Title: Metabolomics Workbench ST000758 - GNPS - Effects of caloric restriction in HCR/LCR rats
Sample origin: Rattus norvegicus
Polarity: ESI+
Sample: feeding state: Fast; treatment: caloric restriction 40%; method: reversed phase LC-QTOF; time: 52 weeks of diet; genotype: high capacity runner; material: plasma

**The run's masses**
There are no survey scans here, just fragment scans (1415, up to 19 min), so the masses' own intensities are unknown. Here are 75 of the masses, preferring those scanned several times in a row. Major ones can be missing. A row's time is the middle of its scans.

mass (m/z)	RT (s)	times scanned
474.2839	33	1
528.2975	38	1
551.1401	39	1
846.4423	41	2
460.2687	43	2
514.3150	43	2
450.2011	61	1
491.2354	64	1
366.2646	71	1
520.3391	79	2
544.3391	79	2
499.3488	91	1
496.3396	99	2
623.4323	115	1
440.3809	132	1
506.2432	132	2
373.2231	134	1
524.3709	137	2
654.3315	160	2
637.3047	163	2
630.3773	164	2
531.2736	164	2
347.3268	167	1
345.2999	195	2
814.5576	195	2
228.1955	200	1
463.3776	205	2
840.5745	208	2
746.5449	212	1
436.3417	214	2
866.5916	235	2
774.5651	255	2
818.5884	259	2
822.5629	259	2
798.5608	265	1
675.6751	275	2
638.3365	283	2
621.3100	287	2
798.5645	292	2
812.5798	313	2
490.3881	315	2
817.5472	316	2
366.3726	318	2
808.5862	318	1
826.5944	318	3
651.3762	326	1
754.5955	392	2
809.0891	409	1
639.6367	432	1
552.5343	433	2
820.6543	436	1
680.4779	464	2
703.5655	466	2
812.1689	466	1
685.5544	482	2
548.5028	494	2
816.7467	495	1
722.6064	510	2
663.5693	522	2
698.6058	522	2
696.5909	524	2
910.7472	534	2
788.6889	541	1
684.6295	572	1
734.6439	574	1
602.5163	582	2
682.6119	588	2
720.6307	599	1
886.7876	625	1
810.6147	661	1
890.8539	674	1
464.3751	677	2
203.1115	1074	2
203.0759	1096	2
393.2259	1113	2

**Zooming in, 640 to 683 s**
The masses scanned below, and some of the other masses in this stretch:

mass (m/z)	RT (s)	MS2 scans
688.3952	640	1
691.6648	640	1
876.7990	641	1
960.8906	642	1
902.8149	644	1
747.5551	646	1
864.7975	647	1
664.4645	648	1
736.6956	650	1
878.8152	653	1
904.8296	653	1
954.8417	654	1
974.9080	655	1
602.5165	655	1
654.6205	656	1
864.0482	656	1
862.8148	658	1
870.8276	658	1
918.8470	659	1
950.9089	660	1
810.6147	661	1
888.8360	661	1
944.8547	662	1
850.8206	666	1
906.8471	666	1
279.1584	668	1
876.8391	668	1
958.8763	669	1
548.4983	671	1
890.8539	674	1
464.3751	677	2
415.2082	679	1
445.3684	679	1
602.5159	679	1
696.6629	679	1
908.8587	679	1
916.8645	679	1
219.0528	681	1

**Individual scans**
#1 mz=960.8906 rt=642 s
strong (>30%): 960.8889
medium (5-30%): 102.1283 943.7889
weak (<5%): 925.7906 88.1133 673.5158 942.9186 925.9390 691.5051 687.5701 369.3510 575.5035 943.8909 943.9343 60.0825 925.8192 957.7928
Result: Best ion formula, uncertain: C61H118NO6+. A better scan would help confirm this. (p = 0.84).
Peaks:
  369.3510: C27H45+
  575.5035: C37H67O4+
  960.8889: C61H118NO6+ (precursor)

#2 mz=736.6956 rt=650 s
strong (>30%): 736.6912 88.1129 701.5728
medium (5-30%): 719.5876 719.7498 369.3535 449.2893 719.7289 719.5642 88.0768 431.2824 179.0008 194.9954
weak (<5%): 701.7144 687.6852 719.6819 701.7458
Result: Composition C50H90NO2+; not identified further.

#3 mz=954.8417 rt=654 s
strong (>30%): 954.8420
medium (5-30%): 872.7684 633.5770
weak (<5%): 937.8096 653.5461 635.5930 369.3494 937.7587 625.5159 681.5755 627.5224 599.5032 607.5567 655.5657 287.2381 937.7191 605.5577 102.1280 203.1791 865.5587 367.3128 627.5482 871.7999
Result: Composition C61H112NO6+; not identified further. (p = 0.99).
Peaks:
  287.2381: C20H31O+
  369.3494: C27H45+
  599.5032: C39H67O4+
  625.5159: C41H69O4+
  653.5461: C43H73O4+
  655.5657: C43H75O4+
  872.7684: C55H102NO6+ (loss of C6H10)
  954.8420: C61H112NO6+ (precursor)

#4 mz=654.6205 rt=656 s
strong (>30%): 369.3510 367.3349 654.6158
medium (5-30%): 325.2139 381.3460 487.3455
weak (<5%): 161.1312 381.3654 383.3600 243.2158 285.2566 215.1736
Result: Best ion formula, uncertain: C42H81NNaO2+. This ion alone may not settle the call. (p = 0.63)

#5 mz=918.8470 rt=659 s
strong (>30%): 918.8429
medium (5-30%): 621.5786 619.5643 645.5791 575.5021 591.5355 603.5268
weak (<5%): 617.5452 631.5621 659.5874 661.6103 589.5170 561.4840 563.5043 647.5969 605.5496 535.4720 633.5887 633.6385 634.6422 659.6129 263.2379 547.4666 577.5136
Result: Composition C58H112NO6+; not identified further. (p = 0.99). Likely class: Glycerolipids.
Peaks:
  263.2379: C18H31O+
  535.4720: C34H63O4+
  561.4840: C36H65O4+
  563.5043: C36H67O4+
  575.5021: C37H67O4+
  589.5170: C38H69O4+
  591.5355: C38H71O4+
  603.5268: C38H69NO4+•
  605.5496: C39H73O4+
  619.5643: C40H75O4+
  621.5786: C40H77O4+
  631.5621: C41H75O4+
  645.5791: C42H77O4+
  647.5969: C42H79O4+
  659.5874: C42H77NO4+•
  661.6103: C43H81O4+
  918.8429: C58H112NO6+ (precursor)

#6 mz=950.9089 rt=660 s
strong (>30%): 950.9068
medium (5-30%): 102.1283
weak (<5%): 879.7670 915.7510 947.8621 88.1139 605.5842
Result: Best ion formula, uncertain: C60H120NO6+. (p = 0.66).
Peaks:
  605.5842: C40H77O3+
  950.9068: C60H120NO6+ (precursor)

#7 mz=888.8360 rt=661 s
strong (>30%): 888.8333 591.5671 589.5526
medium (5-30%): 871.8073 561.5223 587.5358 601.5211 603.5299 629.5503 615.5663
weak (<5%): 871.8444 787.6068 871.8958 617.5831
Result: Composition C57H110NO5+; not identified further. This ion alone may not settle the call. (p = 0.91).
Peaks:
  561.5223: C37H69O3+
  589.5526: C39H73O3+
  591.5671: C39H75O3+
  871.8073: C57H107O5+ (loss of NH3)
  888.8333: C57H110NO5+ (precursor)

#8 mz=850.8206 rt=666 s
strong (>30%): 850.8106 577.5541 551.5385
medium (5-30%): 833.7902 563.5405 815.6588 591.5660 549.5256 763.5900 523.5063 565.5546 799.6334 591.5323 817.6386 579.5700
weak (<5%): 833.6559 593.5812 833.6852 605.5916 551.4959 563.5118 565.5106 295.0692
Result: Best ion formula, uncertain: C54H108NO5+.
Peaks:
  523.5063: C34H67O3+
  549.5256: C36H69O3+
  551.5385: C36H71O3+
  563.5405: C37H71O3+
  565.5546: C37H73O3+
  577.5541: C38H73O3+
  579.5700: C38H75O3+
  833.7902: C54H105O5+ (loss of NH3)

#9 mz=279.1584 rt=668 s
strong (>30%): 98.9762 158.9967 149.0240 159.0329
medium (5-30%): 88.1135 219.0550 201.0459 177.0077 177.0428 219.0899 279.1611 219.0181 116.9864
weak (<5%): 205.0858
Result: Reads as calcium adduct ion (CaC10H27N2O4+). (p = 0.73)

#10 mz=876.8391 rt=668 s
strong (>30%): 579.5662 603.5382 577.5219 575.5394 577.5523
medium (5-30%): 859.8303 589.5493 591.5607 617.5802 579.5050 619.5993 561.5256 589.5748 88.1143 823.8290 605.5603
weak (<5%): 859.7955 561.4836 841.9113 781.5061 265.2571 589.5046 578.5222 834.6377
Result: Best ion formula, uncertain: C56H110NO5+. A better scan would help confirm this.

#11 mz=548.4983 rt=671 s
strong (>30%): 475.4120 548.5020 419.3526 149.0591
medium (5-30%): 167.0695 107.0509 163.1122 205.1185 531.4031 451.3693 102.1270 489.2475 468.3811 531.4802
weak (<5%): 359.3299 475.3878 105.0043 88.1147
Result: Likely Irganox 1076, CCCCCCCCCCCCCCCCCCOC(=O)CCc1cc(C(C)(C)C)c(O)c(C(C)(C)C)c1 or a close isomer (C35H62O3, [M+NH4]+). (p = 0.85).
Peaks:
  149.0591: C9H9O2+
  163.1122: C11H15O+
  167.0695: C9H11O3+
  359.3299: C25H43O+
  419.3526: C27H47O3+
  475.4120: C31H55O3+ (loss of C4H11N)
  531.4802: C35H63O3+ (loss of NH3)
  548.5020: C35H66NO3+ (precursor)
Candidates for C35H62O3 [M+NH4]+, with the chance of each:
  38% Irganox 1076, CCCCCCCCCCCCCCCCCCOC(=O)CCc1cc(C(C)(C)C)c(O)c(C(C)(C)C)c1
  3% octadecyl 3-(2,3-ditert-butyl-4-hydroxyphenyl)propanoate, CCCCCCCCCCCCCCCCCCOC(=O)CCc1ccc(O)c(C(C)(C)C)c1C(C)(C)C
  59% not listed

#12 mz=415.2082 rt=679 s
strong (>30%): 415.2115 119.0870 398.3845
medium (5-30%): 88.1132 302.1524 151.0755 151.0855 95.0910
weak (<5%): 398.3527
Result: Best ion formula, uncertain: C22H32NaO6+.

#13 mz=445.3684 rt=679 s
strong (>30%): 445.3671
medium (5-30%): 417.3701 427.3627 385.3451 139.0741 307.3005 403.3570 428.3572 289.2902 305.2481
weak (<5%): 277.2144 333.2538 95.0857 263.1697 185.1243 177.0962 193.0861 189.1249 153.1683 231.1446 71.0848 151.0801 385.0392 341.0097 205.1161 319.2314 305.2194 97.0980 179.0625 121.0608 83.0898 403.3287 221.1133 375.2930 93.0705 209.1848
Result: Best ion formula, uncertain: C29H49O3+. (p = 0.80).
Peaks:
  71.0848: C5H11+
  93.0705: C7H9+
  95.0857: C7H11+
  193.0861: C11H13O3+
  277.2144: C18H29O2+
  289.2902: C21H37+
  305.2481: C20H33O2+
  307.3005: C21H39O+
  385.3451: C27H45O+ (loss of C2H4O2)
  403.3570: C27H47O2+ (loss of C2H2O)
  417.3701: C28H49O2+ (loss of CO)
  445.3671: C29H49O3+ (precursor)

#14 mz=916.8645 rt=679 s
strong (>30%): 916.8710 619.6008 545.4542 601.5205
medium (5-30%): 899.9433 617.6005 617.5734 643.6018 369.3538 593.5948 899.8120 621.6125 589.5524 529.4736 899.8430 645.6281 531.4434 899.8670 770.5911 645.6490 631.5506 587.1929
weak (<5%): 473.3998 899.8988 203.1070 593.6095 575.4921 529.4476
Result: Best ion formula, uncertain: C59H114NO5+. (p = 0.62).
Peaks:
  203.1070: C13H15O2+
  369.3538: C27H45+
  473.3998: C31H53O3+
  589.5524: C39H73O3+
  617.5734: C40H75NO3+•
  619.6008: C41H79O3+
  643.6018: C43H79O3+
  899.8430: C59H111O5+ (loss of NH3)
  916.8710: C59H114NO5+ (precursor)

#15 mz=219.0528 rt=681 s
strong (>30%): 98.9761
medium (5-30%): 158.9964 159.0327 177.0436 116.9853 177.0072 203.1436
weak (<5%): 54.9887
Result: Likely metal adduct ion. (p = 0.60)

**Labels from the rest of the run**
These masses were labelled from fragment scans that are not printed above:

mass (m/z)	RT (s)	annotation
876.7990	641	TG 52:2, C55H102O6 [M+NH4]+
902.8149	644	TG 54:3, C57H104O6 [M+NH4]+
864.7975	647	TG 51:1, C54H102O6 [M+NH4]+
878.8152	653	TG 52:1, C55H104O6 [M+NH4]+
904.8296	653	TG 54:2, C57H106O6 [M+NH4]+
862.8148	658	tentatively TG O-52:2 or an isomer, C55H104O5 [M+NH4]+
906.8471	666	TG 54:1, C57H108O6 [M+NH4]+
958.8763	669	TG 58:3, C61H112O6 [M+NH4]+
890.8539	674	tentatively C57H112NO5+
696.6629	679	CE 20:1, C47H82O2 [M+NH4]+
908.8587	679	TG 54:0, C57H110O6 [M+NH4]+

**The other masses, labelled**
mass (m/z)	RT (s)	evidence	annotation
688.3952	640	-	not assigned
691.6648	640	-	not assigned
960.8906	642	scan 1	tentatively C61H118NO6+
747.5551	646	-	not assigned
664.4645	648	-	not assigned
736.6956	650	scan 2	probably C50H90NO2+
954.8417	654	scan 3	C61H112NO6+
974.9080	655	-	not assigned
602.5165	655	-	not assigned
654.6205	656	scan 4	tentatively C42H81NNaO2+
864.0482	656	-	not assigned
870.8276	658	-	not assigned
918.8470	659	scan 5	C58H112NO6+
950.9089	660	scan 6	tentatively C60H120NO6+
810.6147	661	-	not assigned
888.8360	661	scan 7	probably C57H110NO5+
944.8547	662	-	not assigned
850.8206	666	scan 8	tentatively C54H108NO5+
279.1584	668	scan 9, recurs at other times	probably a calcium adduct ion (perhaps background, or a peak's tail)
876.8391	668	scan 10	tentatively C56H110NO5+
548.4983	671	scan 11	likely Irganox 1076 or an isomer, C35H62O3 [M+NH4]+, usually a lab contaminant
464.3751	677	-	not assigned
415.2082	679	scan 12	tentatively C22H32NaO6+
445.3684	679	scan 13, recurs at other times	tentatively C29H49O3+ (perhaps background, or a peak's tail)
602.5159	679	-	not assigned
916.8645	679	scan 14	tentatively C59H114NO5+
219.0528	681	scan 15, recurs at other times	probably a metal adduct ion (perhaps background, or a peak's tail)